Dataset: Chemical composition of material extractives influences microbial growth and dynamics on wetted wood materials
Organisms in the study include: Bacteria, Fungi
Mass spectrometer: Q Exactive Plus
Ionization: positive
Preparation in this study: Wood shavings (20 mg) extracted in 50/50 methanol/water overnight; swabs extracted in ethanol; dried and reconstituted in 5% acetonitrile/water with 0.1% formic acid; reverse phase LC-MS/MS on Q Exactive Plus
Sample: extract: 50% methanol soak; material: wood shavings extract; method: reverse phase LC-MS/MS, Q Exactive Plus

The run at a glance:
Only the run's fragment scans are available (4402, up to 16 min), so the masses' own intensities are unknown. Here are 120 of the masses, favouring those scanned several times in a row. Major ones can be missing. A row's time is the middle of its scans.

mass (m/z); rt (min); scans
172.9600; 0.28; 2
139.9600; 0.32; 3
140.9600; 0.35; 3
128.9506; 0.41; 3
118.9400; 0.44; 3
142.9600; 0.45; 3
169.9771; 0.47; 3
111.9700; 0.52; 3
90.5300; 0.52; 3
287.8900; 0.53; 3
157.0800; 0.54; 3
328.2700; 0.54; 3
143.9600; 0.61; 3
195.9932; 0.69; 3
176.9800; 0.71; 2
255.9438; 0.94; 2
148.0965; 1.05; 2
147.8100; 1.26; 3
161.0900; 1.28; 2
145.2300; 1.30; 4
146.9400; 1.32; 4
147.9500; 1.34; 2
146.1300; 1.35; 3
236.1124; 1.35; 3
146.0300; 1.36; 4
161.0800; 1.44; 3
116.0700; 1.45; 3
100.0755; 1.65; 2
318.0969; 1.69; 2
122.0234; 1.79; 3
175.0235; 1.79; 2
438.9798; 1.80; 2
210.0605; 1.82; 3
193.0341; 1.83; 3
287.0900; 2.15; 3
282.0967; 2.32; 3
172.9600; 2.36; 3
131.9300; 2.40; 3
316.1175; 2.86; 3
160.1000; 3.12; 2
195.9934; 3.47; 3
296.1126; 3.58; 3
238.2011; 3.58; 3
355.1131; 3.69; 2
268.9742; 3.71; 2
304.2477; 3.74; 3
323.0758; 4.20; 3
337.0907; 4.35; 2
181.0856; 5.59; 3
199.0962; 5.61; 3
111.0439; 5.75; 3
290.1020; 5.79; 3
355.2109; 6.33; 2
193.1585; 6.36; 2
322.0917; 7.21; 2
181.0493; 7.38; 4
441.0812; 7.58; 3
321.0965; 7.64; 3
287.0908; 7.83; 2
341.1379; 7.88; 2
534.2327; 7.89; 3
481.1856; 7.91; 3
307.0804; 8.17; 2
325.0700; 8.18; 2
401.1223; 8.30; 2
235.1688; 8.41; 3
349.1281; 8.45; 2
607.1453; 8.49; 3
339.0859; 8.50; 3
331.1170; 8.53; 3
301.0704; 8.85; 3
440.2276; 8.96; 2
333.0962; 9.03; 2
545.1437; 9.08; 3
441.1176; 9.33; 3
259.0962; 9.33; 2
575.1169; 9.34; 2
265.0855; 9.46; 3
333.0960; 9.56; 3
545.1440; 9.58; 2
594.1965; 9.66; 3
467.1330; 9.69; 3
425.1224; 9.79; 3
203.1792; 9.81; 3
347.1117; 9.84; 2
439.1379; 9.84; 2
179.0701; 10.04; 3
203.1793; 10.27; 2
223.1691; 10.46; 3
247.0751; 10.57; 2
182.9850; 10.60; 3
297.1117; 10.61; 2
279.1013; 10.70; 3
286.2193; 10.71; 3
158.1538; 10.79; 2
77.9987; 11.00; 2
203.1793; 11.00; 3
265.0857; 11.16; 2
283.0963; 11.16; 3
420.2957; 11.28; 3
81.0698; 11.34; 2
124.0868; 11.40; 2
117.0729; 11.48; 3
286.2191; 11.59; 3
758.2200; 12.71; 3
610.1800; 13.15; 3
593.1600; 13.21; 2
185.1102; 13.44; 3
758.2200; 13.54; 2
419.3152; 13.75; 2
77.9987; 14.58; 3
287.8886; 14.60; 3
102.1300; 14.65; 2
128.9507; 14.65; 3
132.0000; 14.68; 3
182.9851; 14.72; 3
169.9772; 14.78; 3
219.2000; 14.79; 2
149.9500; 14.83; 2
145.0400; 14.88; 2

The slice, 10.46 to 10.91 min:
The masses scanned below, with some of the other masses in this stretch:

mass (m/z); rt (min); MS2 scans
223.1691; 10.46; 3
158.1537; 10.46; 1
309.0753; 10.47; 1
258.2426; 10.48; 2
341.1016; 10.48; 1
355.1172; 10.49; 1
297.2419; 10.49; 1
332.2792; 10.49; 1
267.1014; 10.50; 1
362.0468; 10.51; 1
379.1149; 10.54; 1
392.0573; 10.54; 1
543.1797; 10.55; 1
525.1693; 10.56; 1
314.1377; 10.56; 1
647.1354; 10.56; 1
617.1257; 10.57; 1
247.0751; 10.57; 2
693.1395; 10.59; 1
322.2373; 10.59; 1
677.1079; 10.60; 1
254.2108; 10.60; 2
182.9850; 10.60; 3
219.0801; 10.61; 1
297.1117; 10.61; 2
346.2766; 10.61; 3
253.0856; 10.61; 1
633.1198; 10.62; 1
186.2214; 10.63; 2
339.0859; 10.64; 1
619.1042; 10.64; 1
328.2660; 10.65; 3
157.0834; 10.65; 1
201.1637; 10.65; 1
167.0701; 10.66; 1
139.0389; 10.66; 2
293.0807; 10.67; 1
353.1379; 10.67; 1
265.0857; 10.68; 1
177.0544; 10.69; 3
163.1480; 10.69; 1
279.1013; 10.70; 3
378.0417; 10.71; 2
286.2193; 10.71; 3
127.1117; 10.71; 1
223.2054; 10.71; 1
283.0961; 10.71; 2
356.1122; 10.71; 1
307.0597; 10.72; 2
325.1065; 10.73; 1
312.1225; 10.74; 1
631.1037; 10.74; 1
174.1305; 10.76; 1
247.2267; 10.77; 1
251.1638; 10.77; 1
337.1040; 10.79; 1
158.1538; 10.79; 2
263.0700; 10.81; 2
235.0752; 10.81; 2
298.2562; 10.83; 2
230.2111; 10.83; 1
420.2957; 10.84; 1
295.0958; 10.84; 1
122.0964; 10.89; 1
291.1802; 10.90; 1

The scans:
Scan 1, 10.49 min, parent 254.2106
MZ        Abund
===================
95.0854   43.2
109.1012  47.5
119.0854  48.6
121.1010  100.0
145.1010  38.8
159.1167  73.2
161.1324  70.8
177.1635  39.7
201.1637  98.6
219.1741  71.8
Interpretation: Ion formula C15H28NO2+; adduct and structure open. Estimated probability 1.00.
Peak assignments: 95.0854: C7H11+; 109.1012: C8H13+; 119.0854: C9H11+; 121.1010: C9H13+; 159.1167: C12H15+; 161.1324: C12H17+; 177.1635: C13H21+ (C2H7NO2 lost); 201.1637: C15H21+ (2 H2O + NH3 lost); 219.1741: C15H23O+ (H2O + NH3 lost)

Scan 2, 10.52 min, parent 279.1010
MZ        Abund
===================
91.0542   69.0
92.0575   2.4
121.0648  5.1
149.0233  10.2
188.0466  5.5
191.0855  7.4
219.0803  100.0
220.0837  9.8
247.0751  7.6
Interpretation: Ion formula C18H15O3+; adduct and structure open. Estimated probability 0.99.
Peak assignments: 91.0542: C7H7+; 121.0648: C8H9O+; 149.0233: C8H5O3+; 191.0855: C15H11+ (C3H4O3 lost); 219.0803: C16H11O+ (C2H4O2 lost); 247.0751: C17H11O2+ (CH4O lost)

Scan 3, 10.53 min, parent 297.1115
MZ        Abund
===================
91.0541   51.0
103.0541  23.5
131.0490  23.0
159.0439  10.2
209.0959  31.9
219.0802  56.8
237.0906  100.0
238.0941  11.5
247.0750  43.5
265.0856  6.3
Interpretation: Ion C18H17O4+, likely [M+H]+ of C18H16O4; structure open. Estimated probability 0.96.
Peak assignments: 91.0541: C7H7+; 103.0541: C8H7+; 131.0490: C9H7O+; 159.0439: C10H7O2+; 209.0959: C15H13O+ (C3H4O3 lost); 219.0802: C16H11O+ (C2H6O3 lost); 237.0906: C16H13O2+ (C2H4O2 lost); 247.0750: C17H11O2+; 265.0856: C17H13O3+ (CH4O lost)

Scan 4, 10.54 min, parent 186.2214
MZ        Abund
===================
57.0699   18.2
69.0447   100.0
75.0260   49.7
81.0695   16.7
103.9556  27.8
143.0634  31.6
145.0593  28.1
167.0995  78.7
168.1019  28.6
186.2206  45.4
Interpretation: Ion formula probably C12H28N+. This scan alone may not settle the call. Much of the strong signal is not assigned to this ion.

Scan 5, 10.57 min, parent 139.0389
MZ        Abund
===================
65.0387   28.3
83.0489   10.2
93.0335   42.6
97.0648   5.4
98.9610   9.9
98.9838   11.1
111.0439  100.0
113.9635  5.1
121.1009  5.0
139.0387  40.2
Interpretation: Tentatively 3,4-Dihydroxybenzaldehyde, O=Cc1ccc(O)c(O)c1 or a related isomer (C7H6O3, [M+H]+). Estimated probability 0.59.
Chance of each structure for C7H6O3 [M+H]+: 0.29 3,4-Dihydroxybenzaldehyde, O=Cc1ccc(O)c(O)c1; 0.06 2,3-Dihydroxybenzaldehyde, O=Cc1cccc(O)c1O; 0.04 2,5-Dihydroxybenzaldehyde, O=Cc1cc(O)ccc1O; 0.61 something else
Peak assignments: 65.0387: C5H5+ (C2H2O3 lost); 83.0489: C5H7O+ (C2O2 lost); 93.0335: C6H5O+ (CH2O2 lost); 111.0439: C6H7O2+ (CO lost); 139.0387: precursor

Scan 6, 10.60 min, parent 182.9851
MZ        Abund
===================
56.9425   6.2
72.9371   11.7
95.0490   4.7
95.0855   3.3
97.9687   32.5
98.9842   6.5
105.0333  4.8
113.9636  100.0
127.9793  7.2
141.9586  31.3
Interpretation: Reads as inorganic or metal-containing ion. Estimated probability 0.80.

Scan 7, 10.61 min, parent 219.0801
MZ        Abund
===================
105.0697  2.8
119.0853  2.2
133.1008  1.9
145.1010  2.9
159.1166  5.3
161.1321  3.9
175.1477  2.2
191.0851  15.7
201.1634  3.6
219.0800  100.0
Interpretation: Ion formula C16H11O+; adduct and structure open. Possibly formed in the source.

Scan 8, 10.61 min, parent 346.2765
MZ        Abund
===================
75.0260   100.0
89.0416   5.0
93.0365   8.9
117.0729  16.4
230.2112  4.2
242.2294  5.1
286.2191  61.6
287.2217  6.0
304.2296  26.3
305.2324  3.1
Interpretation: Precursor loses C3H6 to 304.2296. Tentative formulas, best first: C19H40NO2S+ 0.71. If right, neutral C19H39NO2S, [M+H]+. Under C19H40NO2S+: peaks explained: 304.2296 C16H34NO2S+, 286.2191 C16H32NOS+, 230.2112 C13H28NO2+, 117.0729 C6H13S+, 93.0365 C3H9OS+, 89.0416 C4H9S+, 75.0260 C3H7S+. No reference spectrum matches.

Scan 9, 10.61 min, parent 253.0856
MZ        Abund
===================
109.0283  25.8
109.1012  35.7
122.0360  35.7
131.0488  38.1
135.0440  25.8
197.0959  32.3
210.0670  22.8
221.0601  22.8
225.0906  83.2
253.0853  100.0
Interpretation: Ion formula C16H13O3+; adduct and structure open. Estimated probability 0.99.
Peak assignments: 109.0283: C6H5O2+; 122.0360: C7H6O2+•; 131.0488: C9H7O+; 135.0440: C8H7O2+; 197.0959: C14H13O+ (C2O2 lost); 210.0670: C14H10O2+•; 221.0601: C15H9O2+ (CH4O lost); 225.0906: C15H13O2+ (CO lost); 253.0853: precursor

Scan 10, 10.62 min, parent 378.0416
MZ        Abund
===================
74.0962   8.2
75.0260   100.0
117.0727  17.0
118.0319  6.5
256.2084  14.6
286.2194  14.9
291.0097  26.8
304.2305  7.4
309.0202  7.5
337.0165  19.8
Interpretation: Ion formula probably C14H13N5O4PS+. Estimated probability 0.63.
Peak assignments: 75.0260: C3H7S+; 118.0319: C4H8NOS+; 309.0202: C11H10N4O3PS+ (C3H3NO lost)

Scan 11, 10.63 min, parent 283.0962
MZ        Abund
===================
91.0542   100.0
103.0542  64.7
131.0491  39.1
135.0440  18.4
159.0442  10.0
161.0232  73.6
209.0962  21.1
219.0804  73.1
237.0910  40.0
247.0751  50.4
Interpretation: Ion formula C17H15O4+; adduct and structure open. Estimated probability 1.00.
Peak assignments: 91.0542: C7H7+; 103.0542: C8H7+; 131.0491: C9H7O+; 135.0440: C8H7O2+; 159.0442: C10H7O2+; 161.0232: C9H5O3+; 209.0962: C15H13O+ (C2H2O3 lost); 219.0804: C16H11O+ (CH2O2 + H2O lost); 237.0910: C16H13O2+ (CH2O2 lost); 247.0751: C17H11O2+ (2 H2O lost)

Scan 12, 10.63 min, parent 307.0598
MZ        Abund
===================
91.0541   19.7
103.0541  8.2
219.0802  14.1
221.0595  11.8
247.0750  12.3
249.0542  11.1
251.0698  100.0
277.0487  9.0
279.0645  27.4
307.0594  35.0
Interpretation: Ion formula C18H11O5+; adduct and structure open. Estimated probability 0.99.
Peak assignments: 219.0802: C16H11O+ (C2O4 lost); 221.0595: C15H9O2+ (C3H2O3 lost); 249.0542: C16H9O3+ (C2H2O2 lost); 251.0698: C16H11O3+ (C2O2 lost); 277.0487: C17H9O4+ (CH2O lost); 279.0645: C17H11O4+ (CO lost); 307.0594: precursor

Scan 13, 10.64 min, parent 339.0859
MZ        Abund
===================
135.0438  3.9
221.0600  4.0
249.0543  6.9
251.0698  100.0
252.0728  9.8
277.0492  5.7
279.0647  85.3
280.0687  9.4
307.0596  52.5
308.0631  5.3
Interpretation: Ion C19H15O6+, likely [M+H]+ of C19H14O6; structure open. Estimated probability 0.91.
Chance of each structure for C19H14O6 [M+H]+: 0.15 COC1(Cc2ccc3c(c2)OCO3)Oc2c(ccc3occc23)C1=O; 0.03 COC(=O)C(=C1OC(=O)C(c2ccc(O)cc2)=C1O)c1ccccc1; 0.82 something else
Peak assignments: 249.0543: C16H9O3+ (C3H6O3 lost); 251.0698: C16H11O3+ (C3H4O3 lost); 277.0492: C17H9O4+ (C2H6O2 lost); 279.0647: C17H11O4+ (C2H4O2 lost); 307.0596: C18H11O5+ (CH4O lost)

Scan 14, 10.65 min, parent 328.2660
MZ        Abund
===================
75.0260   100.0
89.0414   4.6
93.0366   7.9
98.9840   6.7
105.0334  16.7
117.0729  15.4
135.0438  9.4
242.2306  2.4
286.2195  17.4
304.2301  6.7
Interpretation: Precursor loses C3H6 to 286.2195. Tentative formulas, best first: C19H38NOS+ 0.33. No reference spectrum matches.

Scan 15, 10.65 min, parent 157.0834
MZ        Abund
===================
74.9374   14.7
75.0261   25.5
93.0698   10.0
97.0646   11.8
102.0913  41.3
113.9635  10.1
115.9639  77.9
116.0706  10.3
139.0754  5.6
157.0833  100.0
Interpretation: Low-mass fragments fit 116.0706 C5H10NO2+. Formula: undetermined. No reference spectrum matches.

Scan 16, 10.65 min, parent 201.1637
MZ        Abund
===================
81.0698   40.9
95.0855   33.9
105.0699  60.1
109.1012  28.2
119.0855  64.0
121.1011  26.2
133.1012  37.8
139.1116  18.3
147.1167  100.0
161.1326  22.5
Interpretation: Ion formula C15H21+; adduct and structure open. Estimated probability 1.00.
Peak assignments: 81.0698: C6H9+; 95.0855: C7H11+; 105.0699: C8H9+ (C7H12 lost); 109.1012: C8H13+ (C7H8 lost); 119.0855: C9H11+ (C6H10 lost); 121.1011: C9H13+ (C6H8 lost); 133.1012: C10H13+ (C5H8 lost); 147.1167: C11H15+ (C4H6 lost); 161.1326: C12H17+ (C3H4 lost)

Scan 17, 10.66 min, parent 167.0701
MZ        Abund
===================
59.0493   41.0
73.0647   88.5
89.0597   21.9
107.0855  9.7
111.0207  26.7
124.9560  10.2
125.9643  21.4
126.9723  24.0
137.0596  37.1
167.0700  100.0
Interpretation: Ion C9H11O3+, likely [M+H]+ of C9H10O3; structure open.

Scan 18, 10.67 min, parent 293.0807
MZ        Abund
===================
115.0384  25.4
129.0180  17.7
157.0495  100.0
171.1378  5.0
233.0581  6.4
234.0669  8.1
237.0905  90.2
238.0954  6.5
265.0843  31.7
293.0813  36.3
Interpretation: Ion formula C18H13O4+; adduct and structure open.

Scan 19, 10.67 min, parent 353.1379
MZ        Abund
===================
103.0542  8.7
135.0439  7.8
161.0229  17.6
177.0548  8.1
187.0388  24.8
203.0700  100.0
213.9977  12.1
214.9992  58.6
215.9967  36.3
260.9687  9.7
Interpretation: Ion C21H21O5+, likely [M+H]+ of C21H20O5; structure open. Estimated probability 0.82.
Peak assignments: 103.0542: C8H7+; 135.0439: C8H7O2+; 161.0229: C9H5O3+; 177.0548: C10H9O3+; 187.0388: C11H7O3+; 203.0700: C12H11O3+

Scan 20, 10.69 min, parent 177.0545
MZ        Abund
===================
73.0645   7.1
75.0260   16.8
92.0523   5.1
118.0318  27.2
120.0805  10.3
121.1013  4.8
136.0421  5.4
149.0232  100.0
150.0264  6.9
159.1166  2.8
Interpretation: Precursor loses C2H4 to 149.0232. Tentative formulas, best first: C10H9O3+ 0.48. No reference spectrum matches.

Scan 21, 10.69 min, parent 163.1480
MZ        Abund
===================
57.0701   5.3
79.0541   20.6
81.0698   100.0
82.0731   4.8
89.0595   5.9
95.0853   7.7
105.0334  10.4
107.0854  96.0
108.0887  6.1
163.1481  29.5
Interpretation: Ion formula C12H19+; adduct and structure open. Estimated probability 1.00.
Peak assignments: 57.0701: C4H9+; 79.0541: C6H7+ (C6H12 lost); 81.0698: C6H9+ (C6H10 lost); 95.0853: C7H11+ (C5H8 lost); 107.0854: C8H11+ (C4H8 lost); 163.1481: precursor

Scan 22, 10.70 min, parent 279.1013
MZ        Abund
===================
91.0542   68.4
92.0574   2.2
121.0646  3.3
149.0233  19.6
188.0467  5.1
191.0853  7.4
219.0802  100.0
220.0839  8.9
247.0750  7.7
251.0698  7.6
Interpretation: Ion formula C18H15O3+; adduct and structure open. Estimated probability 0.99.
Peak assignments: 91.0542: C7H7+; 149.0233: C8H5O3+; 191.0853: C15H11+ (C3H4O3 lost); 219.0802: C16H11O+ (C2H4O2 lost); 247.0750: C17H11O2+ (CH4O lost); 251.0698: C16H11O3+ (C2H4 lost)

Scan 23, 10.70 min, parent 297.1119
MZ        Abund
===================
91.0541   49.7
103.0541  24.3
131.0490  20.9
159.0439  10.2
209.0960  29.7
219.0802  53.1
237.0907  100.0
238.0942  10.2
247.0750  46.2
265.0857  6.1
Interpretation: Ion C18H17O4+, likely [M+H]+ of C18H16O4; structure open. Estimated probability 0.96.
Peak assignments: 91.0541: C7H7+; 103.0541: C8H7+; 131.0490: C9H7O+; 159.0439: C10H7O2+; 209.0960: C15H13O+ (C3H4O3 lost); 219.0802: C16H11O+ (C2H6O3 lost); 237.0907: C16H13O2+ (C2H4O2 lost); 247.0750: C17H11O2+; 265.0857: C17H13O3+ (CH4O lost)

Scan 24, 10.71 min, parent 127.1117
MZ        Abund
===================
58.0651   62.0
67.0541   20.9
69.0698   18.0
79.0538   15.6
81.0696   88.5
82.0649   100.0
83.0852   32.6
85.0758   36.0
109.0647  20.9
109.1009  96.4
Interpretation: Ion C8H15O+, likely [M+H]+ of C8H14O; structure open.

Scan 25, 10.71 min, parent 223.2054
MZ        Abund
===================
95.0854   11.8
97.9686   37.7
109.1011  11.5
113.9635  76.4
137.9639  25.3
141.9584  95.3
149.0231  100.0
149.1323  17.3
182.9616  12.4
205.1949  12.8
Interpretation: Ion C15H27O+, likely [M+H]+ of C15H26O; structure open. Much of the strong signal is not assigned to this ion.

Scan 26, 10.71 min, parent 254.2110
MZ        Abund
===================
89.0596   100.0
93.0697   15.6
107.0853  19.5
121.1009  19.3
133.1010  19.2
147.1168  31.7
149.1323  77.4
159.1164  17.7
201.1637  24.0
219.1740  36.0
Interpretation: Ion C15H28NO2+, likely [M+NH4]+ of C15H24O2; structure open. Estimated probability 0.99.
Peak assignments: 93.0697: C7H9+; 107.0853: C8H11+; 121.1009: C9H13+; 133.1010: C10H13+; 149.1323: C11H17+; 159.1164: C12H15+; 201.1637: C15H21+ (2 H2O + NH3 lost); 219.1740: C15H23O+ (H2O + NH3 lost)

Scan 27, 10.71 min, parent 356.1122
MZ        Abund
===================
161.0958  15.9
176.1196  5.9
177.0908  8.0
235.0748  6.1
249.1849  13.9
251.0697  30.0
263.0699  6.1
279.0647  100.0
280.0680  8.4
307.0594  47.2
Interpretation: Elutes with scan 13, and together they fit one molecule, C19H14O6, as [M+H]+ there and [M+NH4]+ here. That would make the ion C19H18NO6+.
Chance of each structure for C19H14O6 [M+NH4]+: 0.28 Fluostatin f, COC1c2c(cc(O)c3c2C(=O)c2cccc(O)c2-3)C(=O)C2(C)OC12; 0.72 something else
Peak assignments: 161.0958: C11H13O+; 177.0908: C11H13O2+; 235.0748: C16H11O2+; 251.0697: C16H11O3+; 263.0699: C17H11O3+ (C2H7NO3 lost); 279.0647: C17H11O4+ (C2H7NO2 lost); 307.0594: C18H11O5+

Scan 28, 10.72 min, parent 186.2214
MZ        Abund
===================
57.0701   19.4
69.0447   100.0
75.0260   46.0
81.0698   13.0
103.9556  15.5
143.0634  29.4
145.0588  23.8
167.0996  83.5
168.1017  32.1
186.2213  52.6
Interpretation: Ion formula probably C12H28N+. This scan alone may not settle the call. Much of the strong signal is not assigned to this ion.

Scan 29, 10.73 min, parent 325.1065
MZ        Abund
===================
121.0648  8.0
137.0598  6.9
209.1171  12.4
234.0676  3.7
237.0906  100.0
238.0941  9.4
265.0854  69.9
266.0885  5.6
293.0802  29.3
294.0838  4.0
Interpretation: Ion formula C19H17O5+; adduct and structure open. Estimated probability 0.99.
Peak assignments: 121.0648: C8H9O+; 137.0598: C8H9O2+; 237.0906: C16H13O2+ (C3H4O3 lost); 265.0854: C17H13O3+ (C2H4O2 lost); 293.0802: C18H13O4+ (CH4O lost)

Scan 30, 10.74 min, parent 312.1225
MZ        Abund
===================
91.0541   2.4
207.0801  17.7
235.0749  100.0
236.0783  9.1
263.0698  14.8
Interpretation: Ion formula C18H18NO4+; adduct and structure open. Estimated probability 0.98.
Peak assignments: 207.0801: C15H11O+; 235.0749: C16H11O2+ (C2H7NO2 lost); 263.0698: C17H11O3+

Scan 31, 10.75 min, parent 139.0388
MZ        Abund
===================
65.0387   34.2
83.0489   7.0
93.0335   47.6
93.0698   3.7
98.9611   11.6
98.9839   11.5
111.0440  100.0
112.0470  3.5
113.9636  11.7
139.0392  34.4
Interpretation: [M+H]+ of C7H6O3; best candidate, uncertain: 3,4-Dihydroxybenzaldehyde, O=Cc1ccc(O)c(O)c1. Estimated probability 0.59.
Chance of each structure for C7H6O3 [M+H]+: 0.59 3,4-Dihydroxybenzaldehyde, O=Cc1ccc(O)c(O)c1; 0.06 2,3-Dihydroxybenzaldehyde, O=Cc1cccc(O)c1O; 0.04 2,5-Dihydroxybenzaldehyde, O=Cc1cc(O)ccc1O; 0.31 something else
Peak assignments: 65.0387: C5H5+ (C2H2O3 lost); 83.0489: C5H7O+ (C2O2 lost); 93.0335: C6H5O+ (CH2O2 lost); 111.0440: C6H7O2+ (CO lost); 139.0392: precursor

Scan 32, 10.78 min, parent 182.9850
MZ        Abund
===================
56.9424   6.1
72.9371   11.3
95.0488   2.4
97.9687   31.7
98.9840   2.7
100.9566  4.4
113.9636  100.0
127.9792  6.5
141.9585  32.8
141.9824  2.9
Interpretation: Reads as inorganic or metal-containing ion. Estimated probability 0.80.

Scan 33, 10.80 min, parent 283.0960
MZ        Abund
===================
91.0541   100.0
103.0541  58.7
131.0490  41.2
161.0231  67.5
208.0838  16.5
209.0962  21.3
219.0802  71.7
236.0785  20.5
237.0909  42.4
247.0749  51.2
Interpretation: Ion formula C17H15O4+; adduct and structure open. Estimated probability 1.00.
Peak assignments: 91.0541: C7H7+; 103.0541: C8H7+; 131.0490: C9H7O+; 161.0231: C9H5O3+; 209.0962: C15H13O+ (C2H2O3 lost); 219.0802: C16H11O+ (CH2O2 + H2O lost); 237.0909: C16H13O2+ (CH2O2 lost); 247.0749: C17H11O2+ (2 H2O lost)

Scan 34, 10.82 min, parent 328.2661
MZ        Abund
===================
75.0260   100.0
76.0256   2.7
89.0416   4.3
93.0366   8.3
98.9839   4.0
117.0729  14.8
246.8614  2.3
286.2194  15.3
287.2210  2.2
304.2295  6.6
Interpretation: Precursor loses C3H6 to 286.2194. Tentative formulas, best first: C19H38NOS+ 0.46. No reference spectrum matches.

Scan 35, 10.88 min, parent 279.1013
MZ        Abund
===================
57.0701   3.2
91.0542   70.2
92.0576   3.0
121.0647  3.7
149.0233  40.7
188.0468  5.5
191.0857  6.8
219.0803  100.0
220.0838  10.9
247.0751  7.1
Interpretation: Ion formula C18H15O3+; adduct and structure open. Estimated probability 0.99.
Peak assignments: 91.0542: C7H7+; 149.0233: C8H5O3+; 191.0857: C15H11+ (C3H4O3 lost); 219.0803: C16H11O+ (C2H4O2 lost); 247.0751: C17H11O2+ (CH4O lost)

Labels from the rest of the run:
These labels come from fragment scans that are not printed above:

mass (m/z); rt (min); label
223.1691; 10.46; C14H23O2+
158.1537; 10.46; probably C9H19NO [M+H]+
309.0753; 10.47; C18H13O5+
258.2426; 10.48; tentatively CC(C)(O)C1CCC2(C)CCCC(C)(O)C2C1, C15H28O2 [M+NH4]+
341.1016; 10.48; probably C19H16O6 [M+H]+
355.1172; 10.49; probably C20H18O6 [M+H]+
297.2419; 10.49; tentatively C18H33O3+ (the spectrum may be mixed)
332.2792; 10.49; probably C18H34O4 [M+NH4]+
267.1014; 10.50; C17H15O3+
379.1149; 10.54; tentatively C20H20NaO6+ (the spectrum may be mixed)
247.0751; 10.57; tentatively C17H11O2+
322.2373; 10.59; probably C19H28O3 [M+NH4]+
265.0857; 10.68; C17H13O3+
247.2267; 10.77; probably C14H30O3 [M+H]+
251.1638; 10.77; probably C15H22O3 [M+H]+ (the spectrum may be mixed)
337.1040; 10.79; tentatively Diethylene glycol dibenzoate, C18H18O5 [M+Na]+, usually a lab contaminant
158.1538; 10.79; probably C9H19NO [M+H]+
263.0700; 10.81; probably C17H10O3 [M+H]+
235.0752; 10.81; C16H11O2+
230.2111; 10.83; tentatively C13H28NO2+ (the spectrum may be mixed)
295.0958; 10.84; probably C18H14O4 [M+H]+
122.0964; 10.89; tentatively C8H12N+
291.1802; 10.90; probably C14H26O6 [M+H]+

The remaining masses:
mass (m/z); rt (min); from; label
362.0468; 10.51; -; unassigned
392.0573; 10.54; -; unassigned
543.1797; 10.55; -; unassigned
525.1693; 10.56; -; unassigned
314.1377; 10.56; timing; probably [M+NH4]+ of the molecule that gives 297.1117 (C18H16O4)
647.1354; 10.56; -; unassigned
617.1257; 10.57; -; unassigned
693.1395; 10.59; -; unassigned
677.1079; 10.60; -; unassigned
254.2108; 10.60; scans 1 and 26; probably C15H24O2 [M+NH4]+
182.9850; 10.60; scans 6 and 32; probably an inorganic or metal-containing ion
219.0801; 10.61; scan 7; probably C16H11O+
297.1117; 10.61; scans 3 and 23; probably C18H16O4 [M+H]+
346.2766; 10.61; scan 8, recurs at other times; unassigned (perhaps background, or a peak's tail)
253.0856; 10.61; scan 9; C16H13O3+
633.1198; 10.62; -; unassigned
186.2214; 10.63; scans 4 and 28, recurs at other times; tentatively C12H28N+ (the spectrum may be mixed) (perhaps background, or a peak's tail)
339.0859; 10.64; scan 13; probably C19H14O6 [M+H]+
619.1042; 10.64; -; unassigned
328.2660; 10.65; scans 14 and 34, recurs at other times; unassigned (perhaps background, or a peak's tail)
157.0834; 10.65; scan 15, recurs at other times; unassigned (perhaps background, or a peak's tail)
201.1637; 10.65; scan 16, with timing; probably [M+H-2H2O]+ of the molecule that gives 254.2108 (C15H24O2)
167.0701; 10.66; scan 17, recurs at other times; probably C9H10O3 [M+H]+ (perhaps background, or a peak's tail)
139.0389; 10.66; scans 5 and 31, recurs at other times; tentatively 3,4-Dihydroxybenzaldehyde or an isomer, C7H6O3 [M+H]+ (perhaps background, or a peak's tail)
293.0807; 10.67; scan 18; probably C18H13O4+
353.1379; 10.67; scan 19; probably C21H20O5 [M+H]+
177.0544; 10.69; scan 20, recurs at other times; unassigned (perhaps background, or a peak's tail)
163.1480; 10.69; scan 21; C12H19+
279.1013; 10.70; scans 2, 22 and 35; C18H15O3+
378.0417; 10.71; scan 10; tentatively C14H13N5O4PS+
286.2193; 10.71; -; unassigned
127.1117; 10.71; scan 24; probably C8H14O [M+H]+
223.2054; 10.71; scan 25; probably C15H26O [M+H]+ (the spectrum may be mixed)
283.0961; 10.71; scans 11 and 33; C17H15O4+
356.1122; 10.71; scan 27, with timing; probably [M+NH4]+ of the molecule that gives 339.0859 (C19H14O6)
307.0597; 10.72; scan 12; C18H11O5+
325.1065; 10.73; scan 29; C19H17O5+
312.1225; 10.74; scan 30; C18H18NO4+
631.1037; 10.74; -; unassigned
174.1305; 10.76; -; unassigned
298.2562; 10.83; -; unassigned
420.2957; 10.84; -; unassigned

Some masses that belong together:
- At 10.60 min, 2 masses probably come from one molecule, C15H24O2: 254.2108 [M+NH4]+ and 201.1637 [M+H-2H2O]+.
- At 10.61 min, 2 masses probably come from one molecule, C18H16O4: 297.1117 [M+H]+ and 314.1377 [M+NH4]+.
- At 10.64 min, 2 masses probably come from one molecule, C19H14O6: 339.0859 [M+H]+ and 356.1122 [M+NH4]+.